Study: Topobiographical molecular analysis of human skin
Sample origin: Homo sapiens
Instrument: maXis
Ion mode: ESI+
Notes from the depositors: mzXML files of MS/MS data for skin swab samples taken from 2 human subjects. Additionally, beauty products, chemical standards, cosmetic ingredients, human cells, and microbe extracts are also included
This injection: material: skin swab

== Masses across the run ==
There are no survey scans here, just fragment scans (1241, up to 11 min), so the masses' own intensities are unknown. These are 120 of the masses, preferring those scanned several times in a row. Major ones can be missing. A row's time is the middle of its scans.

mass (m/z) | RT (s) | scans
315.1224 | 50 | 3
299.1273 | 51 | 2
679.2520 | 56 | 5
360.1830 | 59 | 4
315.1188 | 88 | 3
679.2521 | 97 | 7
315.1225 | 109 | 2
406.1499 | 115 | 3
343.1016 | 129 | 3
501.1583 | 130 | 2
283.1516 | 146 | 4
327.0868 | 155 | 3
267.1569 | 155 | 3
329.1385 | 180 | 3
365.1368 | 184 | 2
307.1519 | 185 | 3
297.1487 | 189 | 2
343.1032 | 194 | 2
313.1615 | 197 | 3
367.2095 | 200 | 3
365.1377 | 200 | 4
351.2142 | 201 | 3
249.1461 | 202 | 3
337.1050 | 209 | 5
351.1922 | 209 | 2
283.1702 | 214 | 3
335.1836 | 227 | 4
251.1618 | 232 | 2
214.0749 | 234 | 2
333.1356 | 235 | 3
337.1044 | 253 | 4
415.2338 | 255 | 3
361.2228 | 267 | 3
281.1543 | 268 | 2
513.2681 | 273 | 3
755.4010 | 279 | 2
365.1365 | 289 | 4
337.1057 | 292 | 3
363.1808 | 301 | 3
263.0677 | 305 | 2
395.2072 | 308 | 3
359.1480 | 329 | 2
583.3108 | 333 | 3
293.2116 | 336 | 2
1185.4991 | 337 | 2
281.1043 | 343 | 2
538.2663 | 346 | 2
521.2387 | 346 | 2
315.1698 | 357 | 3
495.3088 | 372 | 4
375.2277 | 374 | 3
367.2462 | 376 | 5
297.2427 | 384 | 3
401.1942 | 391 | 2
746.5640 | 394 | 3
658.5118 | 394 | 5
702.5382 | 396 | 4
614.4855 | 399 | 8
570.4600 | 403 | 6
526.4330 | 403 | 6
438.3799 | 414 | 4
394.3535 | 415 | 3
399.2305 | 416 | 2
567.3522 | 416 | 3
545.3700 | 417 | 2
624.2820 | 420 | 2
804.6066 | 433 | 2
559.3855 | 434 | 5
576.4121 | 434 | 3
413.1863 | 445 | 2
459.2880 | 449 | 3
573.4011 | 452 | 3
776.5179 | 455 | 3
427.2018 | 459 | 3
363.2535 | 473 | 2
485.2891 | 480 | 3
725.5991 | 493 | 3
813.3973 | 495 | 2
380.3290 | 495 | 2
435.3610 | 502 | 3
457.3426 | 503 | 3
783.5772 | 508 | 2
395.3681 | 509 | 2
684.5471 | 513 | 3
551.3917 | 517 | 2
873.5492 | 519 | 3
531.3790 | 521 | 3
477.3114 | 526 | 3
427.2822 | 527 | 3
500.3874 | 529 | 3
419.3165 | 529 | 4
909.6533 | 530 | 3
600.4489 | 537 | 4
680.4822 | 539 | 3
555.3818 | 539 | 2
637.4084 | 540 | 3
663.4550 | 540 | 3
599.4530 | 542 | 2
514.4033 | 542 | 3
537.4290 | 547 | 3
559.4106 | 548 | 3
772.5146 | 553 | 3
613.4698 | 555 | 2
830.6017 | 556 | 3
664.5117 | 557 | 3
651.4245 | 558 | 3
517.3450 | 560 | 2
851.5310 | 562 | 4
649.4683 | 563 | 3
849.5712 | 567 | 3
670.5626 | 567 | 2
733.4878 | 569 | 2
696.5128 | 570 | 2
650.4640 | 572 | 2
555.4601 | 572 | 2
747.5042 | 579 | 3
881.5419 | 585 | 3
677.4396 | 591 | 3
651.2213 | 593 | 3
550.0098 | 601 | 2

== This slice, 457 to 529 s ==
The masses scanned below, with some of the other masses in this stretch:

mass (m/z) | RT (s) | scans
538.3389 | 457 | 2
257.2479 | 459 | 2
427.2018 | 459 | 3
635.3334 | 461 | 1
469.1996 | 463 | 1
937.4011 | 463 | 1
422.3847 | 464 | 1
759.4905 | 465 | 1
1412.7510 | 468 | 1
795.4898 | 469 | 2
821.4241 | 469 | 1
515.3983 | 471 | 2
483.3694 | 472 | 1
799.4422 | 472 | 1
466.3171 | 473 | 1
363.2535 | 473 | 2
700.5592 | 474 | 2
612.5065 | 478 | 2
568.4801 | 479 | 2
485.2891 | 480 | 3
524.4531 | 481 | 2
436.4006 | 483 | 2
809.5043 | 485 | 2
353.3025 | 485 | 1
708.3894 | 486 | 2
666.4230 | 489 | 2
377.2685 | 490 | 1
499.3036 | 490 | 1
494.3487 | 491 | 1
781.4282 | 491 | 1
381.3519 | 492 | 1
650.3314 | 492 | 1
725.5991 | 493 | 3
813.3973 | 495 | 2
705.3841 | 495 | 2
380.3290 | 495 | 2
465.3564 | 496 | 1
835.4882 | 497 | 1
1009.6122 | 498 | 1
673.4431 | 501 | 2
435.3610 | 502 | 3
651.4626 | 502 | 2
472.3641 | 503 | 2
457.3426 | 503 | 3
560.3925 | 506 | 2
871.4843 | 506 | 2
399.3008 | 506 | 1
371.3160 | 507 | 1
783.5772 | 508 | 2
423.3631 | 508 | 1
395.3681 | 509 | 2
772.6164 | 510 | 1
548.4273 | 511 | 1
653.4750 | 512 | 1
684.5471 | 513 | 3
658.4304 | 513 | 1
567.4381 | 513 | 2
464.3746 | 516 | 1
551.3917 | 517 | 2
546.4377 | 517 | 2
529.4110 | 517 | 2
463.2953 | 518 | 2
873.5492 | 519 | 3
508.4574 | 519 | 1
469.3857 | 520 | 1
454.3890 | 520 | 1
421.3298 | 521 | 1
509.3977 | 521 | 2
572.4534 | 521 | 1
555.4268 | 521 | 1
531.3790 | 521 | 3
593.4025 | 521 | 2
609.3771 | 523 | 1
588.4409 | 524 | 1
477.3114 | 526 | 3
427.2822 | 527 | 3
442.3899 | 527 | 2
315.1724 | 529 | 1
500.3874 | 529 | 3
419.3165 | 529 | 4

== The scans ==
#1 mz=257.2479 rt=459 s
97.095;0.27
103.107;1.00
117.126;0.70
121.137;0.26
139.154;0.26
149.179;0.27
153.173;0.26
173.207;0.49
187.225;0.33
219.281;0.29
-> Ion formula probably C16H33O2+. Much of the strong signal is not assigned to this ion.

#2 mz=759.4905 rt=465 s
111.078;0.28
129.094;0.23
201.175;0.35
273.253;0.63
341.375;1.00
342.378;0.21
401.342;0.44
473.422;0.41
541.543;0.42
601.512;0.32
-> Ion formula probably C40H71O13+. This ion alone may not settle the call. Confidence 0.73.
Peak assignments: m/z 473.422 C28H57O5+; m/z 401.342 C27H45O2+; m/z 341.375 C23H49O+; m/z 273.253 C20H33+; m/z 111.078 C7H11O+

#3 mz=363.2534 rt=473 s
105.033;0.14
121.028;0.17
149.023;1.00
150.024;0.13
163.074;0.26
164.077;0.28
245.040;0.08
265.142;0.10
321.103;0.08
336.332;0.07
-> Likely formula C22H34O4 ([M+H]+, ion C22H35O4+). Confidence 0.95. Likely class: Benzene and substituted derivatives.
Peak assignments: m/z 265.142 C15H21O4+ (C7H14 lost); m/z 163.074 C10H11O2+; m/z 149.023 C8H5O3+; m/z 121.028 C7H5O2+; m/z 105.033 C7H5O+
Structure candidates for C22H34O4 [M+H]+, most likely first: 9% diheptyl benzene-1,4-dicarboxylate, CCCCCCCOC(=O)c1ccc(C(=O)OCCCCCCC)cc1; 5% bis(5-methylhexyl) benzene-1,4-dicarboxylate, CC(C)CCCCOC(=O)c1ccc(C(=O)OCCCCC(C)C)cc1; 5% Diheptyl phthalate, CCCCCCCOC(=O)c1ccccc1C(=O)OCCCCCCC; 5% bis(2,4-dimethylpentan-3-yl) benzene-1,4-dicarboxylate, CC(C)C(OC(=O)c1ccc(C(=O)OC(C(C)C)C(C)C)cc1)C(C)C; 3% bis(2-methylhexyl) benzene-1,4-dicarboxylate, CCCCC(C)COC(=O)c1ccc(C(=O)OCC(C)CCCC)cc1; 73% other

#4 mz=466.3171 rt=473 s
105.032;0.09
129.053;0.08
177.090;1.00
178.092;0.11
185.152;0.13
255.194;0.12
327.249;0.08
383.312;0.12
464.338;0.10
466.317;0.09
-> Likely formula C26H40O6 ([M+NH4]+, ion C26H44NO6+). Confidence 0.77.
Peak assignments: m/z 466.317 C26H44NO6+ precursor; m/z 383.312 C23H43O4+ (C3HNO2 lost); m/z 327.249 C19H35O4+ (C7H9NO2 lost); m/z 255.194 C15H27O3+; m/z 185.152 C11H21O2+; m/z 177.090 C11H13O2+; m/z 129.053 C6H9O3+; m/z 105.032 C7H5O+

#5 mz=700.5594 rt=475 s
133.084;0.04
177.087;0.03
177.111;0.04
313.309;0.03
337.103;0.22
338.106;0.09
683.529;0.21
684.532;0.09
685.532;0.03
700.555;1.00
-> Likely formula C36H74O11 ([M+NH4]+, ion C36H78NO11+).

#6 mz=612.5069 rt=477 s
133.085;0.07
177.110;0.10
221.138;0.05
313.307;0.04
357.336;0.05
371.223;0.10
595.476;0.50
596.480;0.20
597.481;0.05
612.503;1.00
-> [M+NH4]+ of C32H66O9; a weak lead is CCCCCCCCCCCCCCCCOCCOCCOCCOCCOCCOCCOCCOCCO or something close to it. Confidence 0.56. Likely class: Organooxygen compounds.
Peak assignments: m/z 612.503 C32H70NO9+ precursor; m/z 595.476 C32H67O9+ (NH3 lost); m/z 371.223 C16H35O9+; m/z 313.307 C20H41O2+

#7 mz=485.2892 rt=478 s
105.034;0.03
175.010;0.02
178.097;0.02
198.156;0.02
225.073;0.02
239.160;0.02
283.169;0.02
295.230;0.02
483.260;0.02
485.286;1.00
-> Ion formula probably C27H42NaO6+. This ion alone may not settle the call.

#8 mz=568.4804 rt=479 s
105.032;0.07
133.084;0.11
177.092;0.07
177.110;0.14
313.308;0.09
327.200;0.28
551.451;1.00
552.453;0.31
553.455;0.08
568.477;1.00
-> [M+NH4]+ of C30H62O8; a weak lead is CCCCCCCCCCCCCCCCOCCOCCOCCOCCOCCOCCOCCO or something close to it. Confidence 0.50. Likely class: Organooxygen compounds.
Peak assignments: m/z 568.477 C30H66NO8+ precursor; m/z 551.451 C30H63O8+ (NH3 lost); m/z 327.200 C14H31O8+; m/z 177.092 C11H13O2+; m/z 105.032 C7H5O+

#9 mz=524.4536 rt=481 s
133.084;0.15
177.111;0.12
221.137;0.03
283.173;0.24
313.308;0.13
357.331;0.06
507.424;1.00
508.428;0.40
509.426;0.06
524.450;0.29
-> [M+NH4]+ of C28H58O7; a weak lead is CCCCCCCCCCCCCCCCOCCOCCOCCOCCOCCOCCO or something close to it. Confidence 0.52. Likely class: Organooxygen compounds.
Peak assignments: m/z 524.450 C28H62NO7+ precursor; m/z 507.424 C28H59O7+ (NH3 lost); m/z 283.173 C12H27O7+

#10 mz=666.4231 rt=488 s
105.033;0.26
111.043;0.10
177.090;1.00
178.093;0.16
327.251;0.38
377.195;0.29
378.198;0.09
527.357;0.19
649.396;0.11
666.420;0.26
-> Likely formula C36H56O10 ([M+NH4]+, ion C36H60NO10+). Confidence 0.81.
Peak assignments: m/z 666.420 C36H60NO10+ precursor; m/z 649.396 C36H57O10+ (NH3 lost); m/z 527.357 C29H51O8+ (C7H9NO2 lost); m/z 377.195 C21H29O6+; m/z 327.251 C19H35O4+; m/z 177.090 C11H13O2+; m/z 111.043 C6H7O2+; m/z 105.033 C7H5O+

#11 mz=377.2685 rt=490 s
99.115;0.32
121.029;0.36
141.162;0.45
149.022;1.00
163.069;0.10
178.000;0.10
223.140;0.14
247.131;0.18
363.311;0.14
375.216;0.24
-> Likely formula C23H36O4 ([M+H]+, ion C23H37O4+). Confidence 0.83. Likely class: Benzene and substituted derivatives.
Peak assignments: m/z 247.131 C15H19O3+ (C8H18O lost); m/z 149.022 C8H5O3+; m/z 141.162 C10H21+; m/z 121.029 C7H5O2+; m/z 99.115 C7H15+
Structure candidates for C23H36O4 [M+H]+, most likely first: 14% 1-O-heptyl 2-O-octan-3-yl benzene-1,2-dicarboxylate, CCCCCCCOC(=O)c1ccccc1C(=O)OC(CC)CCCCC; 10% 2-O-decyl 1-O-pentyl benzene-1,2-dicarboxylate, CCCCCCCCCCOC(=O)c1ccccc1C(=O)OCCCCC; 6% 1-O-heptyl 2-O-octan-4-yl benzene-1,2-dicarboxylate, CCCCCCCOC(=O)c1ccccc1C(=O)OC(CCC)CCCC; 4% 1-O-butyl 2-O-undecyl benzene-1,2-dicarboxylate, CCCCCCCCCCCOC(=O)c1ccccc1C(=O)OCCCC; 66% other

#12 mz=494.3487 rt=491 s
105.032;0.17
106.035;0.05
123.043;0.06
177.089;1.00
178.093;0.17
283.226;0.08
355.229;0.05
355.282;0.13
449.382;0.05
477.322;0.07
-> Likely formula C28H44O6 ([M+NH4]+, ion C28H48NO6+). Confidence 0.93.
Peak assignments: m/z 477.322 C28H45O6+ (NH3 lost); m/z 355.282 C21H39O4+ (C7H9NO2 lost); m/z 283.226 C17H31O3+; m/z 177.089 C11H13O2+; m/z 123.043 C7H7O2+; m/z 105.032 C7H5O+

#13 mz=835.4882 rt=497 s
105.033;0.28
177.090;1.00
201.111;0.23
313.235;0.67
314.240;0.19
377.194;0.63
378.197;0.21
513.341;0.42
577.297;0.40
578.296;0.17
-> Likely formula C45H70O14 ([M+H]+, ion C45H71O14+). Confidence 0.78.
Peak assignments: m/z 577.297 C31H45O10+; m/z 513.341 C28H49O8+; m/z 377.194 C21H29O6+; m/z 313.235 C18H33O4+; m/z 201.111 C10H17O4+; m/z 177.090 C11H13O2+; m/z 105.033 C7H5O+

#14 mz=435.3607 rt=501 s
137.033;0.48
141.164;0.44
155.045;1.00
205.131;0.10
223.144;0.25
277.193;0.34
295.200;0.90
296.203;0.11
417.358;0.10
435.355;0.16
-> Ion formula probably C24H52O4P+. Confidence 0.75.
Peak assignments: m/z 295.200 C14H32O4P+ (C10H20 lost); m/z 277.193 C14H30O3P+ (C10H22O lost); m/z 223.144 C10H24O3P+; m/z 155.045 C4H12O4P+; m/z 141.164 C10H21+

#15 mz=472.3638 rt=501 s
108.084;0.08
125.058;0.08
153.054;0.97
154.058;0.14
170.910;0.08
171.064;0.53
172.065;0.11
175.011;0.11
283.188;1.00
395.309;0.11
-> Likely formula C26H46O6 ([M+NH4]+, ion C26H50NO6+). This scan alone may not settle the call. Confidence 0.86.
Peak assignments: m/z 395.309 C24H43O4+ (C2H7NO2 lost); m/z 283.188 C16H27O4+ (C10H23NO2 lost); m/z 171.064 C8H11O4+; m/z 153.054 C8H9O3+; m/z 125.058 C7H9O2+

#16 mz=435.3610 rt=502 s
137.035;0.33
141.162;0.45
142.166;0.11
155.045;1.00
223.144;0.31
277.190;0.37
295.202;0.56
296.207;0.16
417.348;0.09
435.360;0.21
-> Likely formula C24H51O4P ([M+H]+, ion C24H52O4P+). Confidence 0.72.
Peak assignments: m/z 435.360 C24H52O4P+ precursor; m/z 417.348 C24H50O3P+ (H2O lost); m/z 295.202 C14H32O4P+ (C10H20 lost); m/z 277.190 C14H30O3P+ (C10H22O lost); m/z 223.144 C10H24O3P+; m/z 155.045 C4H12O4P+; m/z 141.162 C10H21+; m/z 137.035 C4H10O3P+

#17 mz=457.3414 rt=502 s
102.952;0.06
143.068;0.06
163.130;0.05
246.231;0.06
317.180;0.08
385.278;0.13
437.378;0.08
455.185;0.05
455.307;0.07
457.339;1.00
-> Appears at about the same time as scan 16, and the two masses fit one molecule, C24H51O4P, as [M+H]+ there and [M+Na]+ here. That would make the ion C24H51NaO4P+.

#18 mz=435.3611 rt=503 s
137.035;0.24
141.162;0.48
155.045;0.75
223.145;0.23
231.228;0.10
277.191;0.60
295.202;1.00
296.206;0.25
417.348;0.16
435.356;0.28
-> Likely formula C24H51O4P ([M+H]+, ion C24H52O4P+). Confidence 0.73.
Peak assignments: m/z 435.356 C24H52O4P+ precursor; m/z 417.348 C24H50O3P+ (H2O lost); m/z 295.202 C14H32O4P+ (C10H20 lost); m/z 277.191 C14H30O3P+ (C10H22O lost); m/z 155.045 C4H12O4P+; m/z 141.162 C10H21+; m/z 137.035 C4H10O3P+

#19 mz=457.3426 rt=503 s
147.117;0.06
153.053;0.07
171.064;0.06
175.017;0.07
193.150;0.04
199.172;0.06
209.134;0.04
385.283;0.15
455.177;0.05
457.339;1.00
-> Comes out with scan 16, and together they fit one molecule, C24H51O4P, as [M+H]+ there and [M+Na]+ here. That would make the ion C24H51NaO4P+.

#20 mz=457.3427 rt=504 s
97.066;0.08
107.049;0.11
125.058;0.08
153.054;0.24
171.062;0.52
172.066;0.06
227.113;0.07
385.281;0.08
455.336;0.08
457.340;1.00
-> Elutes with scan 16, and the two masses fit one molecule, C24H51O4P, as [M+H]+ there and [M+Na]+ here. The ion is then C24H51NaO4P+.

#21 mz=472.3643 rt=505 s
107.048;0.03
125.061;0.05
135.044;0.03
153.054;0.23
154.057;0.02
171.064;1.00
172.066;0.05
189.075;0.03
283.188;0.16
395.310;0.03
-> Likely formula C26H46O6 ([M+NH4]+, ion C26H50NO6+). Confidence 0.91.
Peak assignments: m/z 283.188 C16H27O4+ (C10H23NO2 lost); m/z 171.064 C8H11O4+; m/z 153.054 C8H9O3+; m/z 125.061 C7H9O2+

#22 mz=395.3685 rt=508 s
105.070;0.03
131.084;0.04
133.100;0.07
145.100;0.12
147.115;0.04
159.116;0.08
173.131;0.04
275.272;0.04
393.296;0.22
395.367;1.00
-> Ion formula probably C29H47+. Confidence 0.79.
Peak assignments: m/z 395.367 C29H47+ precursor; m/z 275.272 C20H35+ (C9H12 lost); m/z 173.131 C13H17+; m/z 159.116 C12H15+; m/z 147.115 C11H15+; m/z 145.100 C11H13+; m/z 133.100 C10H13+; m/z 131.084 C10H11+; m/z 105.070 C8H9+

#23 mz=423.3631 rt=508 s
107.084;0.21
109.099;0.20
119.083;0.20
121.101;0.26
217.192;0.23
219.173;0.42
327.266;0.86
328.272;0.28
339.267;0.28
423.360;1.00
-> The ion is C30H47O+. Confidence 0.97.
Peak assignments: m/z 423.360 C30H47O+ precursor; m/z 339.267 C24H35O+ (C6H12 lost); m/z 327.266 C23H35O+ (C7H12 lost); m/z 219.173 C15H23O+; m/z 217.192 C16H25+; m/z 121.101 C9H13+; m/z 119.083 C9H11+; m/z 109.099 C8H13+; m/z 107.084 C8H11+

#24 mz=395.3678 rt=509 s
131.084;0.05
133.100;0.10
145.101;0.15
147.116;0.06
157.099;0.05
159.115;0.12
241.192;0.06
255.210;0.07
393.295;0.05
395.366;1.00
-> The ion is C29H47+. Confidence 0.93. Likely class: Steroids and steroid derivatives.
Peak assignments: m/z 395.366 C29H47+ precursor; m/z 255.210 C19H27+ (C10H20 lost); m/z 241.192 C18H25+ (C11H22 lost); m/z 159.115 C12H15+; m/z 157.099 C12H13+; m/z 147.116 C11H15+; m/z 145.101 C11H13+; m/z 133.100 C10H13+; m/z 131.084 C10H11+

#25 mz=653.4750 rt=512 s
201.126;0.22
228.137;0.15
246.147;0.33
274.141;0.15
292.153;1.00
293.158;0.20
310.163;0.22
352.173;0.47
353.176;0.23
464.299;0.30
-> Ion formula probably C36H65N2O8+. Confidence 0.72.
Peak assignments: m/z 464.299 C26H42NO6+ (C10H23NO2 lost); m/z 352.173 C18H26NO6+; m/z 310.163 C16H24NO5+; m/z 292.153 C16H22NO4+; m/z 274.141 C16H20NO3+; m/z 246.147 C15H20NO2+; m/z 228.137 C15H18NO+; m/z 201.126 C14H17O+

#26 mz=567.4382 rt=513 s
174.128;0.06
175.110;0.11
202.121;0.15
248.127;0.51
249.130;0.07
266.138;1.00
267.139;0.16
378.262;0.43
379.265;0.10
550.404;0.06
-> Ion formula probably C32H59N2O6+. This scan alone may not settle the call. Confidence 0.71.
Peak assignments: m/z 550.404 C32H56NO6+ (NH3 lost); m/z 378.262 C22H36NO4+ (C10H23NO2 lost); m/z 266.138 C14H20NO4+; m/z 248.127 C14H18NO3+; m/z 202.121 C13H16NO+; m/z 175.110 C12H15O+; m/z 174.128 C12H16N+

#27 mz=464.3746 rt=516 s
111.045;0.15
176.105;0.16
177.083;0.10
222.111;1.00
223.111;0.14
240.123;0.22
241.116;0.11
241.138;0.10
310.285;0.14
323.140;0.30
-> Ion formula probably C28H50NO4+. Confidence 0.60.
Peak assignments: m/z 240.123 C12H18NO4+; m/z 223.111 C16H15O+; m/z 222.111 C12H16NO3+; m/z 176.105 C11H14NO+; m/z 111.045 C6H7O2+

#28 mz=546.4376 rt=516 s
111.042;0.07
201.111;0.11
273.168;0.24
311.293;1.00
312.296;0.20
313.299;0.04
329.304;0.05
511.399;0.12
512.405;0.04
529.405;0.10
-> Likely formula C30H56O7 ([M+NH4]+, ion C30H60NO7+). Confidence 0.98.
Peak assignments: m/z 529.405 C30H57O7+ (NH3 lost); m/z 511.399 C30H55O6+ (H2O + NH3 lost); m/z 329.304 C20H41O3+; m/z 311.293 C20H39O2+; m/z 273.168 C14H25O5+; m/z 201.111 C10H17O4+; m/z 111.042 C6H7O2+

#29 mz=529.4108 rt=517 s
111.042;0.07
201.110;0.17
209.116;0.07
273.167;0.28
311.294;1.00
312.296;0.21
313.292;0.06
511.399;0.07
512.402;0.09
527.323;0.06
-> Comes out with scan 28, and together they fit one molecule, C30H56O7, as [M+NH4]+ there and [M+H]+ here. That would make the ion C30H57O7+.
Peak assignments: m/z 511.399 C30H55O6+ (H2O lost); m/z 311.294 C20H39O2+; m/z 273.167 C14H25O5+; m/z 209.116 C12H17O3+; m/z 201.110 C10H17O4+; m/z 111.042 C6H7O2+

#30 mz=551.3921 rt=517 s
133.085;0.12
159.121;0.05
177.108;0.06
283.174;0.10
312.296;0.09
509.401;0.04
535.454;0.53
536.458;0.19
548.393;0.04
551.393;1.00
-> Elutes with scan 28, and the two masses fit one molecule, C30H56O7, as [M+NH4]+ there and [M+Na]+ here. So this ion is probably C30H56NaO7+.

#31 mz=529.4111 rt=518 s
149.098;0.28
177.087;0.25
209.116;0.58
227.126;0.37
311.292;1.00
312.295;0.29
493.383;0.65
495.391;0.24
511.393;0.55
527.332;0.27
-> Comes out with scan 28, and together they fit one molecule, C30H56O7, as [M+NH4]+ there and [M+H]+ here. The ion is then C30H57O7+.
Peak assignments: m/z 511.393 C30H55O6+ (H2O lost); m/z 493.383 C30H53O5+ (2 H2O lost); m/z 311.292 C20H39O2+; m/z 227.126 C12H19O4+; m/z 209.116 C12H17O3+

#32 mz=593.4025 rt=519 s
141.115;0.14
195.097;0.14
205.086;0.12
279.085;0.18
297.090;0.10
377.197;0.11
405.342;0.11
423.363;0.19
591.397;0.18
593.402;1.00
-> Ion formula probably C32H58NaO8+. This ion alone may not settle the call.

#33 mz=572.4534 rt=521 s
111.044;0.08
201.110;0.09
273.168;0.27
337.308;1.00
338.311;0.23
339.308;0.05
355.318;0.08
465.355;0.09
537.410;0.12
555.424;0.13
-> Likely formula C32H58O7 ([M+NH4]+, ion C32H62NO7+). Confidence 0.96.
Peak assignments: m/z 555.424 C32H59O7+ (NH3 lost); m/z 537.410 C32H57O6+ (H2O + NH3 lost); m/z 355.318 C22H43O3+; m/z 337.308 C22H41O2+; m/z 273.168 C14H25O5+; m/z 201.110 C10H17O4+; m/z 111.044 C6H7O2+

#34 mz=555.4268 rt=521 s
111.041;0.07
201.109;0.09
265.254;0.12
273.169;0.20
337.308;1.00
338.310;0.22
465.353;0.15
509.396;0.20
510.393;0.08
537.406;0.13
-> Appears at about the same time as scan 33, and the two masses fit one molecule, C32H58O7, as [M+NH4]+ there and [M+H]+ here. The ion is then C32H59O7+.
Peak assignments: m/z 537.406 C32H57O6+ (H2O lost); m/z 465.353 C28H49O5+ (C4H10O2 lost); m/z 337.308 C22H41O2+; m/z 273.169 C14H25O5+; m/z 265.254 C18H33O+; m/z 201.109 C10H17O4+

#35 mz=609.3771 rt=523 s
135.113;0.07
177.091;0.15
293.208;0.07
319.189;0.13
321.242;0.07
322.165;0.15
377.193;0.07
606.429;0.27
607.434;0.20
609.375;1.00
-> Ion formula probably C32H58KO8+. This ion alone may not settle the call.

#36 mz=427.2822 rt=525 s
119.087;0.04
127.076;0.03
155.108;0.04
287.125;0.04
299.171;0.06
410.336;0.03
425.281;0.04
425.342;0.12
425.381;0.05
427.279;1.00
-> The ion is C25H40NaO4+. This ion alone may not settle the call.

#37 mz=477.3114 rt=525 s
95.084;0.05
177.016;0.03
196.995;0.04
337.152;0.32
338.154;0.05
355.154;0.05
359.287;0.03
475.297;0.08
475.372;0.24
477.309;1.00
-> The ion is C26H47NaO4P+. This scan alone may not settle the call.

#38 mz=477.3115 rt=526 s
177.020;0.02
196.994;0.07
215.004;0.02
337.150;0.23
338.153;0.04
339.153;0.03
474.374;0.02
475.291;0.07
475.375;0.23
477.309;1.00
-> The ion is C26H47NaO4P+. This scan alone may not settle the call.

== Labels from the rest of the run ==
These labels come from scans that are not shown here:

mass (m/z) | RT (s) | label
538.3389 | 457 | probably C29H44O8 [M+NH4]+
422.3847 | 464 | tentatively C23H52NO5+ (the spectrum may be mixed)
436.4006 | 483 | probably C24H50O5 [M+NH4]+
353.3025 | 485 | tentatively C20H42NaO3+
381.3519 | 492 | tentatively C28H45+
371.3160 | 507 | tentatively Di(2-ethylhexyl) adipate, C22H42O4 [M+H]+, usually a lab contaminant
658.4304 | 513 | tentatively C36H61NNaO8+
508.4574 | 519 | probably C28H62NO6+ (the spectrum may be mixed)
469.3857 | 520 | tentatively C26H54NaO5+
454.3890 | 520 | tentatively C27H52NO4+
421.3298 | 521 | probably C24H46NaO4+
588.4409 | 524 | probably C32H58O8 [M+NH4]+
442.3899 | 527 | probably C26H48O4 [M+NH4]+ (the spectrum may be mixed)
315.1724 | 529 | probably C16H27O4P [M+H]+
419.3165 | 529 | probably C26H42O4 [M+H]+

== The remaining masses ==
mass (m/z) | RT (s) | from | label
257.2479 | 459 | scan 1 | tentatively C16H33O2+ (the spectrum may be mixed)
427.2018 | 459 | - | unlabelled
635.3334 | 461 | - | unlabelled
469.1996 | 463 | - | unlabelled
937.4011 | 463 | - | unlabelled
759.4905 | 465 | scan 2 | tentatively C40H71O13+
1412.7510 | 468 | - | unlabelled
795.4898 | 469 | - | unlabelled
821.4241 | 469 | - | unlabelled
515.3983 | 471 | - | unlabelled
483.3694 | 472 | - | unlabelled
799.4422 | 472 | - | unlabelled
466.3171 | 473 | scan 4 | probably C26H40O6 [M+NH4]+
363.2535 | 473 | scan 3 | probably C22H34O4 [M+H]+
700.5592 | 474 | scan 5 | probably C36H74O11 [M+NH4]+, in a PEG-type series, so probably a contaminant
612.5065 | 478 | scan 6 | tentatively CCCCCCCCCCCCCCCCOCCOCCOCCOCCOCCOCCOCCOCCO or an isomer, C32H66O9 [M+NH4]+, usually a lab contaminant
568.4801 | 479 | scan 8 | tentatively CCCCCCCCCCCCCCCCOCCOCCOCCOCCOCCOCCOCCO or an isomer, C30H62O8 [M+NH4]+, usually a lab contaminant
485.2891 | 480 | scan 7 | tentatively C27H42NaO6+
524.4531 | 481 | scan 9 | tentatively CCCCCCCCCCCCCCCCOCCOCCOCCOCCOCCOCCO or an isomer, C28H58O7 [M+NH4]+, usually a lab contaminant
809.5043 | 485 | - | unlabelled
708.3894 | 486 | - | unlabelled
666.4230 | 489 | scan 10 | probably C36H56O10 [M+NH4]+
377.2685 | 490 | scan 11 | probably C23H36O4 [M+H]+
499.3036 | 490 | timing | probably [M+Na]+ of the molecule that gives 494.3487 (C28H44O6)
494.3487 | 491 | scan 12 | probably C28H44O6 [M+NH4]+
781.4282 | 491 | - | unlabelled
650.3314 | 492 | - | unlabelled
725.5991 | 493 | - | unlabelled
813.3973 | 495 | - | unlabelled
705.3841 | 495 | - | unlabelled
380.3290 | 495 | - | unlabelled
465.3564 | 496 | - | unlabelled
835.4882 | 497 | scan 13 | probably C45H70O14 [M+H]+
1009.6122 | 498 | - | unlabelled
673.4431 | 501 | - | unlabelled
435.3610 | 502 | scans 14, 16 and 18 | probably C24H51O4P [M+H]+
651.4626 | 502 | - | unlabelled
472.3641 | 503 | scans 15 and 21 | probably C26H46O6 [M+NH4]+
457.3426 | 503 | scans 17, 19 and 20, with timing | probably [M+Na]+ of the molecule that gives 435.3610 (C24H51O4P)
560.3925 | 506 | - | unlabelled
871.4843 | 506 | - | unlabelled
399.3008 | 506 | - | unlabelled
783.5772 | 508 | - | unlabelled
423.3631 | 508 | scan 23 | C30H47O+
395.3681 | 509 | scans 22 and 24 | tentatively C29H47+
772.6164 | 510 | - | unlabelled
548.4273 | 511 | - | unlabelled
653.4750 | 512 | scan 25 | tentatively C36H65N2O8+
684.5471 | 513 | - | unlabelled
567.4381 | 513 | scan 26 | tentatively C32H59N2O6+
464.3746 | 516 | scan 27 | tentatively C28H50NO4+
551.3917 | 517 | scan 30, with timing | probably [M+Na]+ of the molecule that gives 529.4110 (C30H56O7)
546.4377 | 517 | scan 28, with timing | probably [M+NH4]+ of the molecule that gives 529.4110 (C30H56O7)
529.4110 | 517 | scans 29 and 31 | probably C30H56O7 [M+H]+
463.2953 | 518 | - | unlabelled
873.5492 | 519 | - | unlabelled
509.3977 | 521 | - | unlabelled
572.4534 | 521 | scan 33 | probably C32H58O7 [M+NH4]+
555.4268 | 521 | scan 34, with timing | probably [M+H]+ of the molecule that gives 572.4534 (C32H58O7)
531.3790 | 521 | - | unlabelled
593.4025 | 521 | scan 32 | tentatively C32H58NaO8+
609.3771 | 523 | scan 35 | tentatively C32H58KO8+
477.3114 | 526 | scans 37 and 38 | probably C26H47NaO4P+
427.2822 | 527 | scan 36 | probably C25H40NaO4+
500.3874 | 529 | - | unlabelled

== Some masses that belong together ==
- At 491 s, 2 masses probably come from one molecule, C28H44O6: 494.3487 [M+NH4]+ and 499.3036 [M+Na]+.
- At 502 s, 2 masses probably come from one molecule, C24H51O4P: 435.3610 [M+H]+ and 457.3426 [M+Na]+.
- At 517 s, 3 masses probably come from one molecule, C30H56O7: 529.4110 [M+H]+, 551.3917 [M+Na]+ and 546.4377 [M+NH4]+.
- At 521 s, 2 masses probably come from one molecule, C32H58O7: 572.4534 [M+NH4]+ and 555.4268 [M+H]+.